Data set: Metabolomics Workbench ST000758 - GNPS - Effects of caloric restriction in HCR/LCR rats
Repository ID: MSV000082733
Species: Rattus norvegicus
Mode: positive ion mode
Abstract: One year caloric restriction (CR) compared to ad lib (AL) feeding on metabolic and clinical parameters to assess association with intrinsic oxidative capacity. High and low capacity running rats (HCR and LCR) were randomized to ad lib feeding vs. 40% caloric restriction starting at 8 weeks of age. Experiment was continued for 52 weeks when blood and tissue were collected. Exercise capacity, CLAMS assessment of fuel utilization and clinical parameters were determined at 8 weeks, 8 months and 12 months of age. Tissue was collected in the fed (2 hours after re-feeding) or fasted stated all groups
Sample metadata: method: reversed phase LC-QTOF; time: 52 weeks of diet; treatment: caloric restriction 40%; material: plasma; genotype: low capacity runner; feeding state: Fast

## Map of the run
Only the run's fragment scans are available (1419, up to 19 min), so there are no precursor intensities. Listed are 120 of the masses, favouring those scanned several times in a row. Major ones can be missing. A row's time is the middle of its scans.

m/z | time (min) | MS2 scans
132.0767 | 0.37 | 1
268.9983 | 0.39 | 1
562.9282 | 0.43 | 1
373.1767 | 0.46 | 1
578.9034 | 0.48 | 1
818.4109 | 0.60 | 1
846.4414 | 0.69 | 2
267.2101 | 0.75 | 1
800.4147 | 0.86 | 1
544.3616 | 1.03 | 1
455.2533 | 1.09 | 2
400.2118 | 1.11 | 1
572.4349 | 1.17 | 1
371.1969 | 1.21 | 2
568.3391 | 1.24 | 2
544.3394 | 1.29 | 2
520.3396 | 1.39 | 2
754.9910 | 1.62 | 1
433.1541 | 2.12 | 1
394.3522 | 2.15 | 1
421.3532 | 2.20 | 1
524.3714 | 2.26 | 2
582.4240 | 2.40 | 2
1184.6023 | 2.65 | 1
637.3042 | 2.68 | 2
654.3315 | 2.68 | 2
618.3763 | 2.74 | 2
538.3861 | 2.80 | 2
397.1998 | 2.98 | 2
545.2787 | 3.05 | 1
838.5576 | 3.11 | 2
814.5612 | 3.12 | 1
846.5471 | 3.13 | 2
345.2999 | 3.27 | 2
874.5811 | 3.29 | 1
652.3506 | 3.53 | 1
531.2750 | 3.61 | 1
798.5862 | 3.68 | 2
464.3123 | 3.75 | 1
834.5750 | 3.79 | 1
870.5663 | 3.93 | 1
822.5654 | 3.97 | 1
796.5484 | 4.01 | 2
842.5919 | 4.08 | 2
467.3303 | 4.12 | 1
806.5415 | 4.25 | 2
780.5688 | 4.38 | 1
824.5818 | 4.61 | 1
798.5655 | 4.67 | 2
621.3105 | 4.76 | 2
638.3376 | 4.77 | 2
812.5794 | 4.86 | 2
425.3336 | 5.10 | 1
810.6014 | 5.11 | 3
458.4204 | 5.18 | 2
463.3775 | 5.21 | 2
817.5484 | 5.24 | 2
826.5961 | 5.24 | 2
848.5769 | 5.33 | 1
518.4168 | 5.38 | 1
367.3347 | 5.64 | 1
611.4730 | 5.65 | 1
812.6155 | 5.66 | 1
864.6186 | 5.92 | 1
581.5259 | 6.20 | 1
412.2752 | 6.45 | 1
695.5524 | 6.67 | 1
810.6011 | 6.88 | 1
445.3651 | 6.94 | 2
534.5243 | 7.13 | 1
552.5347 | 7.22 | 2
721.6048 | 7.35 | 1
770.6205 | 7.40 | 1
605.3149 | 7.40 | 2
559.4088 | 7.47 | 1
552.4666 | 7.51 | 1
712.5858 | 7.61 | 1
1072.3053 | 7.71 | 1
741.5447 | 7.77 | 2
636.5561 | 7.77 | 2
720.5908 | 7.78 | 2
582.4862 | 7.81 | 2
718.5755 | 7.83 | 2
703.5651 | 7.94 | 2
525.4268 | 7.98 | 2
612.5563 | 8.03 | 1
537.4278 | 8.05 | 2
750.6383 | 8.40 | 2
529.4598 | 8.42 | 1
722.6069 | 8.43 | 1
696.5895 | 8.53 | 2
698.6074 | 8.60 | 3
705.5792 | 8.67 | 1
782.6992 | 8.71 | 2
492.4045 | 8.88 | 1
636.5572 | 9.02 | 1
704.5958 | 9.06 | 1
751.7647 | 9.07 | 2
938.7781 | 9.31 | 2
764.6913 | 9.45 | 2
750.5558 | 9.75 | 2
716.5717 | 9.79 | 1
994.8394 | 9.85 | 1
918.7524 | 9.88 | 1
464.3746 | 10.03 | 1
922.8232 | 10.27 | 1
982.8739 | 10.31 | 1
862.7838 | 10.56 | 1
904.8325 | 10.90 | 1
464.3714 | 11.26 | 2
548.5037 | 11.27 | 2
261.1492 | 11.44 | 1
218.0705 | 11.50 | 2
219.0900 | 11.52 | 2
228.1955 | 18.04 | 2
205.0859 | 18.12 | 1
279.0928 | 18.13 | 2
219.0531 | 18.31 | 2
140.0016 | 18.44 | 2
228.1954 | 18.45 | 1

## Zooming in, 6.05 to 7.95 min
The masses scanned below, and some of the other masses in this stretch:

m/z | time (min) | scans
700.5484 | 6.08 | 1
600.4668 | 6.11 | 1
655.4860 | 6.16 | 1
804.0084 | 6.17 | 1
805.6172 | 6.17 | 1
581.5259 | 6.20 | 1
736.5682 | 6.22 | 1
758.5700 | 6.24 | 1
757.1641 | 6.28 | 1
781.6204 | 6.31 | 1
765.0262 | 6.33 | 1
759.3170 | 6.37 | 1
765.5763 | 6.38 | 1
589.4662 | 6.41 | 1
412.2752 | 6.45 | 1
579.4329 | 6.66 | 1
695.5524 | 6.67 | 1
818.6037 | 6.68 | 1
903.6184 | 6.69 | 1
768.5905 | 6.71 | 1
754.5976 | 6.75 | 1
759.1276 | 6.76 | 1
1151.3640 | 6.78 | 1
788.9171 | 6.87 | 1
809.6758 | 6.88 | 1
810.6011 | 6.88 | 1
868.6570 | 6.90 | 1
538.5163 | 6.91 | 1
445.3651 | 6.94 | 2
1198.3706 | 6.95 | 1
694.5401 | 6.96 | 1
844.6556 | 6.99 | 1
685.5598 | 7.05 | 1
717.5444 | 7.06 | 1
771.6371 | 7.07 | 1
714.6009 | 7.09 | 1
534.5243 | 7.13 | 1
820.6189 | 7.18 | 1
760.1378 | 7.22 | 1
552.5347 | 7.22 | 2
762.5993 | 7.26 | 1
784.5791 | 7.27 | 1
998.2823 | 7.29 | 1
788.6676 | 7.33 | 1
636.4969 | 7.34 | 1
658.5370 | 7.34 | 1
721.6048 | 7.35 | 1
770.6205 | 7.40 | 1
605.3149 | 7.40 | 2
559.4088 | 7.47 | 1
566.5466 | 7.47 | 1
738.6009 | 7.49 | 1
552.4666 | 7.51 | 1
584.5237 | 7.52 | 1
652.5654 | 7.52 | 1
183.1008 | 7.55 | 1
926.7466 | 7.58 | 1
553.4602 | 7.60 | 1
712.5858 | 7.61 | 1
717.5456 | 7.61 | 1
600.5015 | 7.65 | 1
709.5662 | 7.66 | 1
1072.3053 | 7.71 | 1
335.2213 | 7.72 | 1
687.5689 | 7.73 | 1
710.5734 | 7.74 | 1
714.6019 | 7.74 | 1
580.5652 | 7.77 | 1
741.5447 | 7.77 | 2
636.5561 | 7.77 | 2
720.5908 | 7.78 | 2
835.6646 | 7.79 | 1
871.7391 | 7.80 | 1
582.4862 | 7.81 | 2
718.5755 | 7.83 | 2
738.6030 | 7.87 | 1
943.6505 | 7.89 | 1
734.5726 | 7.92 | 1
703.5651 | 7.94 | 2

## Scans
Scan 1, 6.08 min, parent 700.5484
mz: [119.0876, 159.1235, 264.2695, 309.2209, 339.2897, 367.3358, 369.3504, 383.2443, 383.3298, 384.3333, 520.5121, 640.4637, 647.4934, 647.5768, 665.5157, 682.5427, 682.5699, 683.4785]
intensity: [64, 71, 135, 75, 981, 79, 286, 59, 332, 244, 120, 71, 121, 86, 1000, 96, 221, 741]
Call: Mass differences fit H2O + NH3 to 665.5157. Low-mass fragments fit 159.1235 C6H15N4O+. No confident formula. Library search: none.

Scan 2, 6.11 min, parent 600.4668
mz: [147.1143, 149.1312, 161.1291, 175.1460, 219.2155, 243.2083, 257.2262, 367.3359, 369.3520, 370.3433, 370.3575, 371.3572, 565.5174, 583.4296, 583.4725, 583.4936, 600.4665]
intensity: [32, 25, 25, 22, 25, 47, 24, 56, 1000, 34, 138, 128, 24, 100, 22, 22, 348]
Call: Tentative composition C30H66NO10+. The call may need more than this one scan.

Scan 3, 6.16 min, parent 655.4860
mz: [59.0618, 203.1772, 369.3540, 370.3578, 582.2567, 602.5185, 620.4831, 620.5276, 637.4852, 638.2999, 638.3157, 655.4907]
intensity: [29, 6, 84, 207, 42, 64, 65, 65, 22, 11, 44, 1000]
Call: Tentative composition C39H68NaO6+.
Peak assignments: 655.4907 = C39H68NaO6+ (precursor); 637.4852 = C39H66NaO5+; 369.3540 = C27H45+

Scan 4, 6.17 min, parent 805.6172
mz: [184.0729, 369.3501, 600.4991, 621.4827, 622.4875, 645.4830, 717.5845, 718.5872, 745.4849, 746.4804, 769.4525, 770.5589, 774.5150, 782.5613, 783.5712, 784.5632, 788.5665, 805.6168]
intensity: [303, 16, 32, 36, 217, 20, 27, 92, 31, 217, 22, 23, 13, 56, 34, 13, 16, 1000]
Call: Tentative composition C45H87N2NaO6P+. This ion alone may not settle the call.

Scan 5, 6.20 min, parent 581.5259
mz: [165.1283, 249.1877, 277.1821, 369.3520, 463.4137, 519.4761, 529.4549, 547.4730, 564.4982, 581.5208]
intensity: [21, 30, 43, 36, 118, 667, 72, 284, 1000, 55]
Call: Precursor ion composition C35H69N2O4+; no structure assigned.
Peak assignments: 581.5208 = C35H69N2O4+ (precursor); 564.4982 = C35H66NO4+; 519.4761 = C34H63O3+; 463.4137 = C30H55O3+

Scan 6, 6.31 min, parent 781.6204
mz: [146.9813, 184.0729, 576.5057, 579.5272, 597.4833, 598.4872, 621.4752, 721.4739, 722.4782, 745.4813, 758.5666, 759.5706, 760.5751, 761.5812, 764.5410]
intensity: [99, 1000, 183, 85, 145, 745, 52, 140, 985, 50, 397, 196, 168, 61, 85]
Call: Tentatively the lipid SM 40:4;O2 (C45H85N2O6P, [M+H]+).

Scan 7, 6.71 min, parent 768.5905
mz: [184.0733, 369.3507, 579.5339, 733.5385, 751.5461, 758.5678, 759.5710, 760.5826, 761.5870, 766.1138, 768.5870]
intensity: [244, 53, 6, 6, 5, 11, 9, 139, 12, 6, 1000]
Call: ether phosphatidylcholine; PC O-36:4; C44H82NO7P; [M+H]+.
Peak assignments: 768.5870 = C44H83NO7P+ (precursor); 369.3507 = C27H45+; 184.0733 = C5H15NO4P+

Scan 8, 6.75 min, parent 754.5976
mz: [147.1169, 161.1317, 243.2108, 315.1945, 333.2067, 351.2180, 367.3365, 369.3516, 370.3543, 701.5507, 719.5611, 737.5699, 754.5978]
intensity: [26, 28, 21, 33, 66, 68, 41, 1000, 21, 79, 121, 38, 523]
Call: Ion C47H80NO6+, likely [M+NH4]+ of C47H76O6; structure open.
Candidates for C47H76O6 [M+NH4]+, with the chance of each: CCCCCC(C=CC1C2CC(OO2)C1CC=CCCCC(=O)OC1CCC2(C)C(=CCC3C2CCC2(C)C(C(C)CCCC(C)C)CCC32)C1)OO, p=0.09; CCCCCC(O)C=CC1C(=O)CC(O)C1CC(=O)CCCCC(=O)OC1CCC2(C)C(=CCC3C2CCC2(C)C(C(C)CCCC(C)C)CCC32)C1 (in silico), p=0.08; CCCCCC=CCC(C=CC1C2CC(OO2)C1CCCC(=O)OC1CCC2(C)C(=CCC3C2CCC2(C)C(C(C)CCCC(C)C)CCC32)C1)OO, p=0.06; CCCCCC=CC=CC1CC(C(CC=CCCCC(=O)OC2CCC3(C)C(=CCC4C3CCC3(C)C(C(C)CCCC(C)C)CCC43)C2)OO)OO1, p=0.04; not listed, p=0.73
Peak assignments: 754.5978 = C47H80NO6+ (precursor); 719.5611 = C47H75O5+; 701.5507 = C47H73O4+; 369.3516 = C27H45+; 367.3365 = C27H43+; 351.2180 = C20H31O5+; 333.2067 = C20H29O4+

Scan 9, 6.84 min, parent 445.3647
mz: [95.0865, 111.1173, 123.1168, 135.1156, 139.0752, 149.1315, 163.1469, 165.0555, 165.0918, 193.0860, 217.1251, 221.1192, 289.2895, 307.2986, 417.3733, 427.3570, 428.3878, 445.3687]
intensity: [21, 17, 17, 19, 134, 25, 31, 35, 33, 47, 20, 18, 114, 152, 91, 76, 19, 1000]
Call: Composition C29H49O3+; not identified further.
Peak assignments: 445.3687 = C29H49O3+ (precursor); 427.3570 = C29H47O2+; 417.3733 = C28H49O2+; 307.2986 = C21H39O+; 289.2895 = C21H37+; 193.0860 = C11H13O3+; 165.0918 = C10H13O2+; 165.0555 = C9H9O3+; 139.0752 = C8H11O2+; 123.1168 = C9H15+; 111.1173 = C8H15+; 95.0865 = C7H11+

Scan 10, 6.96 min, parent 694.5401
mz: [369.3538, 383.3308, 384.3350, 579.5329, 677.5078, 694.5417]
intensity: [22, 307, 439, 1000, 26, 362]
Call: Composition C37H77NO8P+; not identified further.

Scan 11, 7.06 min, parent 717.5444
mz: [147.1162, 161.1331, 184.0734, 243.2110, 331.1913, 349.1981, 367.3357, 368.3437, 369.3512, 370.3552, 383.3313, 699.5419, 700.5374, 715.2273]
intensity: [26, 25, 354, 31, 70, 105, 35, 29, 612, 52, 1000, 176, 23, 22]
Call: Candidate ion formulas, none certain: C39H77N2O7S+ 0.14. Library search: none.

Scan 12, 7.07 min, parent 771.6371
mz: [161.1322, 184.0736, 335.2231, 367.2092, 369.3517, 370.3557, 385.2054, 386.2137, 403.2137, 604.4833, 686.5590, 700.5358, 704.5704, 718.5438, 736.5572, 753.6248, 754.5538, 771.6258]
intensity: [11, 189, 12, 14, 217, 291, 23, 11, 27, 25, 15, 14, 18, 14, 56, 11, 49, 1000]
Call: SM 39:2;O2, C44H87N2O6P, [M+H]+; sphingomyelin by its class-specific fragments.
Peak assignments: 369.3517 = C27H45+; 184.0736 = C5H15NO4P+

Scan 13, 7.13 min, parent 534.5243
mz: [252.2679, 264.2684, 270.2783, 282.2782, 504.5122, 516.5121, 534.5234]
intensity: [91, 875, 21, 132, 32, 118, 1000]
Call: Composition C35H68NO2+; not identified further.
Peak assignments: 534.5234 = C35H68NO2+ (precursor); 516.5121 = C35H66NO+; 282.2782 = C18H36NO+; 264.2684 = C18H34N+; 252.2679 = C17H34N+

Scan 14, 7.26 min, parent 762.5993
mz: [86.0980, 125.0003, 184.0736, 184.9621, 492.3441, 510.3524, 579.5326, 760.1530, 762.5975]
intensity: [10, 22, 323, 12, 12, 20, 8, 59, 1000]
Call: Fragments are those of a phosphatidylcholine. Mass fits PC 34:0, C42H84NO8P, as [M+H]+.
Peak assignments: 762.5975 = C42H85NO8P+ (precursor); 184.0736 = C5H15NO4P+; 125.0003 = C2H6O4P+

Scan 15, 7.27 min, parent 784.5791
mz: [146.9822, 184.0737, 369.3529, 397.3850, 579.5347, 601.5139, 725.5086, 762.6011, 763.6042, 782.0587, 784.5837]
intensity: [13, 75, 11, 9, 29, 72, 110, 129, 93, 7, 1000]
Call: Comes out with scan 14, and together they fit one molecule, C42H84NO8P, as [M+H]+ there and [M+Na]+ here. The ion is then C42H84NNaO8P+.
Peak assignments: 784.5837 = C42H84NNaO8P+ (precursor); 725.5086 = C39H75NaO8P+; 397.3850 = C29H49+; 369.3529 = C27H45+; 146.9822 = C2H5NaO4P+

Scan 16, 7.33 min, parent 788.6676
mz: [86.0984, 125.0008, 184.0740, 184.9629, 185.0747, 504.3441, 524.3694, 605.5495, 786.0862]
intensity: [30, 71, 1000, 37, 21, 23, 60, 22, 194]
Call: Ion C44H91N3O6P+, likely [M+NH4]+ of C44H87N2O6P; structure open.
Peak assignments: 184.0740 = C5H15NO4P+; 125.0008 = C2H6O4P+

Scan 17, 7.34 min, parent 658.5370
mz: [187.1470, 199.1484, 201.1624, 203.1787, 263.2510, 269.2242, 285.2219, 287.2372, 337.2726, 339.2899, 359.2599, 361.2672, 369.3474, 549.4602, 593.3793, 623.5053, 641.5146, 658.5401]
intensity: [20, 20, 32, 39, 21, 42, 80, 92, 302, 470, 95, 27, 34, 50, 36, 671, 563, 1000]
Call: diacylglycerol; DG 38:6; C41H68O5; [M+NH4]+. Only the total of carbons and double bonds is known.
Peak assignments: 658.5401 = C41H72NO5+ (precursor); 641.5146 = C41H69O5+; 623.5053 = C41H67O4+; 359.2599 = C23H35O3+; 339.2899 = C21H39O3+; 337.2726 = C21H37O3+; 287.2372 = C20H31O+; 285.2219 = C20H29O+; 203.1787 = C15H23+

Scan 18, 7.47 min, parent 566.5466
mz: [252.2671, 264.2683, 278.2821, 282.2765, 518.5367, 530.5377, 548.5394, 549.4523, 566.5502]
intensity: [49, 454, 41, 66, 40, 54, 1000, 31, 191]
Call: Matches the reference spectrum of Cer 18:1;O2/18:0: C36H71NO3, ion [M+H]+. Double-bond positions are not determined.
Peak assignments: 566.5502 = C36H72NO3+ (precursor); 548.5394 = C36H70NO2+; 264.2683 = C18H34N+

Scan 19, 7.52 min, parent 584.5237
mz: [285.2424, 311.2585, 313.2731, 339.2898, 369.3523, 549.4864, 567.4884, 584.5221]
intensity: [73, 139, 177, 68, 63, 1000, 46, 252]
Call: Ion C35H70NO5+, likely [M+NH4]+ of C35H66O5; structure open.
Peak assignments: 584.5221 = C35H70NO5+ (precursor); 549.4864 = C35H65O4+; 339.2898 = C21H39O3+; 313.2731 = C19H37O3+; 311.2585 = C19H35O3+; 285.2424 = C17H33O3+

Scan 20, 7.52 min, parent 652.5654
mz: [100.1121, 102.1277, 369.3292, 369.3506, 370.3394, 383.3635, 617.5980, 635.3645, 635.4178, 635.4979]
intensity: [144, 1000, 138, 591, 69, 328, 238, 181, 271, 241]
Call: Tentative composition C43H74NO3+.
Peak assignments: 369.3506 = C27H45+

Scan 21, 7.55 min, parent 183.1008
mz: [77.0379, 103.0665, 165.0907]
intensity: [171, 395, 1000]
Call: Ion C10H15O3+, likely [M+H]+ of C10H14O3; structure open.
Candidates for C10H14O3 [M+H]+, with the chance of each: spiro[1,3-dioxolane-2,5'-bicyclo[4.2.0]octane]-2'-one, O=C1CCC2(OCCO2)C2CCC12, p=0.22; 1-(3,4-dimethoxyphenyl)ethanol, COc1ccc(C(C)O)cc1OC, p=0.05; not listed, p=0.73
Peak assignments: 165.0907 = C10H13O2+; 77.0379 = C6H5+

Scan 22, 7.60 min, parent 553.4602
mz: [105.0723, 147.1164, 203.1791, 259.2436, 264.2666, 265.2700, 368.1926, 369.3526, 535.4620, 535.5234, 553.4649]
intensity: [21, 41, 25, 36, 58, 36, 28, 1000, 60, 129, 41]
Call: Candidate ion formulas, none certain: C37H61O3+ 0.46. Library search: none.

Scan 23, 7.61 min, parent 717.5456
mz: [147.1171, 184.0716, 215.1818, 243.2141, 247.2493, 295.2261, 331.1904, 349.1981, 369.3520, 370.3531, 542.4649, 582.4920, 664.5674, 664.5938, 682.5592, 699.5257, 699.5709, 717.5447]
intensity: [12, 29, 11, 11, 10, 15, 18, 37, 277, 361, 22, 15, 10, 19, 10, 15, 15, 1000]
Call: Tentative composition C45H74NaO5+. This ion alone may not settle the call.

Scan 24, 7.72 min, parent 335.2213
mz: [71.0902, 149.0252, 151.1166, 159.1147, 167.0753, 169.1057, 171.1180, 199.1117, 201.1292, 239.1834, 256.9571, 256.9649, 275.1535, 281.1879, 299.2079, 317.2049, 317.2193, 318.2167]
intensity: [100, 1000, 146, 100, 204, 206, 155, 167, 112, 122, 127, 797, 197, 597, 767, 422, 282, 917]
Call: Low-mass fragments fit 171.1180 C13H15+. No confident formula. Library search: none.

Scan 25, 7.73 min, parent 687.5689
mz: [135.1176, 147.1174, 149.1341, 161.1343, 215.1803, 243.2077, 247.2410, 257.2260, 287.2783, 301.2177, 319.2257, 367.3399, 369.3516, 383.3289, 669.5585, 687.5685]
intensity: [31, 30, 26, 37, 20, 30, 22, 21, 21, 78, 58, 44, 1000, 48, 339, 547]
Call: Ion C47H75O3+, likely [M+H]+ of C47H74O3; structure open. A better scan would help confirm this.
Peak assignments: 687.5685 = C47H75O3+ (precursor); 669.5585 = C47H73O2+; 369.3516 = C27H45+; 319.2257 = C20H31O3+; 301.2177 = C20H29O2+

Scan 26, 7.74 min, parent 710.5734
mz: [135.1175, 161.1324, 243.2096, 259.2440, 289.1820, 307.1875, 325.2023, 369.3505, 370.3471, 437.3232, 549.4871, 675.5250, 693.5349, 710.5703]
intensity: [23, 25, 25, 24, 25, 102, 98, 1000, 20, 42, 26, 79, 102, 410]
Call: Tentative composition C45H76NO5+.
Peak assignments: 710.5703 = C45H76NO5+ (precursor); 369.3505 = C27H45+; 325.2023 = C18H29O5+

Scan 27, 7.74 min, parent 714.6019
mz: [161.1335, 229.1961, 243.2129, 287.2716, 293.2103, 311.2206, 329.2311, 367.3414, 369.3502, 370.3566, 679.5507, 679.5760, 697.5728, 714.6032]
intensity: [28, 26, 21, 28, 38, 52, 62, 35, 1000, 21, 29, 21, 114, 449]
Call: Tentatively the lipid CE 18:2;O3 (C45H76O5, [M+NH4]+).
Peak assignments: 714.6032 = C45H80NO5+ (precursor); 369.3502 = C27H45+; 329.2311 = C18H33O5+; 311.2206 = C18H31O4+

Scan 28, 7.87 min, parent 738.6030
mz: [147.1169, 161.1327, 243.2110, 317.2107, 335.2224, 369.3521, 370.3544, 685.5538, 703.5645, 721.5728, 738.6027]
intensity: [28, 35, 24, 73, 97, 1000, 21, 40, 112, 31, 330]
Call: [M+NH4]+ of C47H76O5; a weak lead is CCCCCC(O)C=CC1C(O)CC(=O)C1CC=CCCCC(=O)OC1CCC2(C)C(=CCC3C2CCC2(C)C(C(C)CCCC(C)C)CCC32)C1 or something close to it.
Candidates for C47H76O5 [M+NH4]+, with the chance of each: CCCCCC(O)C=CC1C(O)CC(=O)C1CC=CCCCC(=O)OC1CCC2(C)C(=CCC3C2CCC2(C)C(C(C)CCCC(C)C)CCC32)C1, p=0.30; not listed, p=0.70
Peak assignments: 738.6027 = C47H80NO5+ (precursor); 703.5645 = C47H75O4+; 685.5538 = C47H73O3+; 369.3521 = C27H45+; 335.2224 = C20H31O4+; 317.2107 = C20H29O3+

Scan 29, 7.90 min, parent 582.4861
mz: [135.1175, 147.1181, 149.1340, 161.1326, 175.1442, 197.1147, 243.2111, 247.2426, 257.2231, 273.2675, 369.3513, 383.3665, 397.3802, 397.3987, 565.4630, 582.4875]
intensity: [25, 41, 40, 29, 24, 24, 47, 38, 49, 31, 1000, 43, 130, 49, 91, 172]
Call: Ion C38H64NO3+, likely [M+NH4]+ of C38H60O3; structure open.
Candidates for C38H60O3 [M+NH4]+, with the chance of each: CC(C)CCCC(C)C1CCC2C3CC=C4CC(OC(=O)C56CC7CC(CC(C7)C5O)C6)CCC4(C)C3CCC12C (in silico), p=0.07; CCCCCCc1ccc(C(=O)OC2CCC3(C)C(=CCC4C3CCC3(C)C(C(C)CCCC(C)C)CCC43)C2)o1 (in silico), p=0.04; not listed, p=0.89
Peak assignments: 582.4875 = C38H64NO3+ (precursor); 565.4630 = C38H61O3+; 383.3665 = C28H47+; 369.3513 = C27H45+; 243.2111 = C18H27+

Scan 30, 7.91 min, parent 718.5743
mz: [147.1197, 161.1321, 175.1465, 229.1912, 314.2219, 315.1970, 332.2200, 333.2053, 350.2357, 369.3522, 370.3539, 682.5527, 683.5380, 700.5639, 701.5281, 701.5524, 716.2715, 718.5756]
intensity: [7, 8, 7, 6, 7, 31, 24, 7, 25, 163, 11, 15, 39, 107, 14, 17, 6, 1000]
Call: Mass differences fit NH3 to 701.5524, H2O to 700.5639, H2O + NH3 to 683.5380. No confident formula. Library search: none.

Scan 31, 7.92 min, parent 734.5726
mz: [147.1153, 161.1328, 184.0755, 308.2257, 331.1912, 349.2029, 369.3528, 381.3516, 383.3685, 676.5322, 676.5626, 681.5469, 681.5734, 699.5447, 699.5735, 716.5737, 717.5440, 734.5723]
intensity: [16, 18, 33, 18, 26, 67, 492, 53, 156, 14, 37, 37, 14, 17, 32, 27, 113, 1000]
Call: Tentative composition C45H77NNaO5+. This ion alone may not settle the call.
Peak assignments: 734.5723 = C45H77NNaO5+ (precursor); 717.5440 = C45H74NaO5+; 676.5626 = C43H75NNaO3+; 383.3685 = C28H47+; 369.3528 = C27H45+; 349.2029 = C20H29O5+; 331.1912 = C20H27O4+; 184.0755 = C12H10NO+

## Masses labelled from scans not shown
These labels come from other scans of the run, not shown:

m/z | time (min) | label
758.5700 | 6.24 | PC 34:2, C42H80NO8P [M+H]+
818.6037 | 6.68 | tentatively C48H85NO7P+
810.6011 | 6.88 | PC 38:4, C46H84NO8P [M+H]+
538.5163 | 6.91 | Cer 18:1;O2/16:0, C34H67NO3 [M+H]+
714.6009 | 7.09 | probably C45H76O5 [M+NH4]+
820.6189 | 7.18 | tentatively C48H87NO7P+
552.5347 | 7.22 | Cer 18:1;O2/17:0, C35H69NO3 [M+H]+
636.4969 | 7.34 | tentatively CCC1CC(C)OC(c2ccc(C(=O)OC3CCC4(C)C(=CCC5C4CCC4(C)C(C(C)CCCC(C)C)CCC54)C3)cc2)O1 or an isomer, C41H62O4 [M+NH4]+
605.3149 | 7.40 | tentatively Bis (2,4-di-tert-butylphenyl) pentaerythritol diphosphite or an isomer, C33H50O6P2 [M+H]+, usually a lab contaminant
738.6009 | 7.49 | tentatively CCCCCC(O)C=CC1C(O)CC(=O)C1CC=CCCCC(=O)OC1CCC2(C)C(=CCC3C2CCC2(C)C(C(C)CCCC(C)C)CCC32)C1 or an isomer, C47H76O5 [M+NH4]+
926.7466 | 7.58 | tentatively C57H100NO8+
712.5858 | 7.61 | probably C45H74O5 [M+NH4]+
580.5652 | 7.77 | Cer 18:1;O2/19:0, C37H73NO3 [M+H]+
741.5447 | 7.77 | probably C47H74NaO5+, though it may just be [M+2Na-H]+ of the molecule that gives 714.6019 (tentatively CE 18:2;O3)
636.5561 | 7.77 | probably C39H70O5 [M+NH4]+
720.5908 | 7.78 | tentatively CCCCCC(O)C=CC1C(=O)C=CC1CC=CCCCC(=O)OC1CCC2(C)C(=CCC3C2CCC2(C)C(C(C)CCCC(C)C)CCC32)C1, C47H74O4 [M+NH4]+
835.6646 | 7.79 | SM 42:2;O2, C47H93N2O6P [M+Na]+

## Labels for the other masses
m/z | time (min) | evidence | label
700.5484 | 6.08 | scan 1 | unknown
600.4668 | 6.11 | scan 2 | tentatively C30H66NO10+
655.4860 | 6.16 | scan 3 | tentatively C39H68NaO6+
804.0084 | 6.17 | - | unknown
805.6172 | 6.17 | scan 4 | tentatively C45H87N2NaO6P+
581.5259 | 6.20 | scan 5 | C35H69N2O4+
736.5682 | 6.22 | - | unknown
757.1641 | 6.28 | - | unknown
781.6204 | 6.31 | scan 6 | tentatively SM 40:4;O2, C45H85N2O6P [M+H]+
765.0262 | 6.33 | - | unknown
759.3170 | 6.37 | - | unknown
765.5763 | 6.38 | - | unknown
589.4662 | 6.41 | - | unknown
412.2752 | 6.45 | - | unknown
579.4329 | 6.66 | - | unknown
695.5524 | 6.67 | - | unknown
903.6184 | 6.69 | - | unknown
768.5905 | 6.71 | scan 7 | PC O-36:4, C44H82NO7P [M+H]+
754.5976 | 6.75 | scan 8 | probably C47H76O6 [M+NH4]+
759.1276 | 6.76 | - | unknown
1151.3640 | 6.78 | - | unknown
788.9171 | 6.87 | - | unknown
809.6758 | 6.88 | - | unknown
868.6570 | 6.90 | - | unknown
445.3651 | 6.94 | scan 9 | C29H49O3+
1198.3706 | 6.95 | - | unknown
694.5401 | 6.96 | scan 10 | probably C37H77NO8P+
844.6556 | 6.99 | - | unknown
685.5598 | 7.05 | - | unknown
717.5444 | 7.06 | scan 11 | unknown
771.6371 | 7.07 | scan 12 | SM 39:2;O2, C44H87N2O6P [M+H]+
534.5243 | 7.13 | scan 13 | C35H68NO2+
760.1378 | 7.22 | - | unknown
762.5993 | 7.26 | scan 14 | PC 34:0, C42H84NO8P [M+H]+
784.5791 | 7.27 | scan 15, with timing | probably [M+Na]+ of the molecule that gives 762.5993 (PC 34:0)
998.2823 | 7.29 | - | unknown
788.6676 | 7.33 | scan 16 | probably C44H87N2O6P [M+NH4]+
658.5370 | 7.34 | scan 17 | DG 38:6, C41H68O5 [M+NH4]+
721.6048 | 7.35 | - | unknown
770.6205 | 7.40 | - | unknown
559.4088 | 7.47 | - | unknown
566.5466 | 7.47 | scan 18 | putatively Cer 18:1;O2/18:0, C36H71NO3 [M+H]+
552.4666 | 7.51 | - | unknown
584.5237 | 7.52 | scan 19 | probably C35H66O5 [M+NH4]+
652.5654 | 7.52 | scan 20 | tentatively C43H74NO3+
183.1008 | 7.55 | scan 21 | probably C10H14O3 [M+H]+
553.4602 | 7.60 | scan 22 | unknown
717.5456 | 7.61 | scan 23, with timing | probably [M+Na]+ of the molecule that gives 712.5858 (C45H74O5)
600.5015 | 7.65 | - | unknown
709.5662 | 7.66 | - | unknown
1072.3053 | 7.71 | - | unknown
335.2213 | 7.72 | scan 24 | unknown
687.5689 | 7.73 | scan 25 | probably C47H74O3 [M+H]+
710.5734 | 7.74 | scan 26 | tentatively C45H76NO5+
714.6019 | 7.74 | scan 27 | tentatively CE 18:2;O3, C45H76O5 [M+NH4]+
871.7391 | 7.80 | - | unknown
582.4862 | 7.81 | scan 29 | probably C38H60O3 [M+NH4]+
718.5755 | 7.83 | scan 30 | unknown
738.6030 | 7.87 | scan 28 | tentatively CCCCCC(O)C=CC1C(O)CC(=O)C1CC=CCCCC(=O)OC1CCC2(C)C(=CCC3C2CCC2(C)C(C(C)CCCC(C)C)CCC32)C1 or an isomer, C47H76O5 [M+NH4]+
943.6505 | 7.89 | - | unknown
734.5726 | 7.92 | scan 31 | tentatively C45H77NNaO5+
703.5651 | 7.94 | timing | probably [M+H-H2O]+ of the molecule that gives 738.6030 (C47H76O5)

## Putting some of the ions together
- At 7.26 min, 2 masses probably come from one molecule, PC 34:0 (C42H84NO8P): 762.5993 [M+H]+ and 784.5791 [M+Na]+.
- At 7.61 min, 2 masses probably come from one molecule, C45H74O5: 712.5858 [M+NH4]+ and 717.5456 [M+Na]+.
- At 7.87 min, 2 masses probably come from one molecule, tentatively CCCCCC(O)C=CC1C(O)CC(=O)C1CC=CCCCC(=O)OC1CCC2(C)C(=CCC3C2CCC2(C)C(C(C)CCCC(C)C)CCC32)C1 or an isomer (C47H76O5): 738.6030 [M+NH4]+ and 703.5651 [M+H-H2O]+.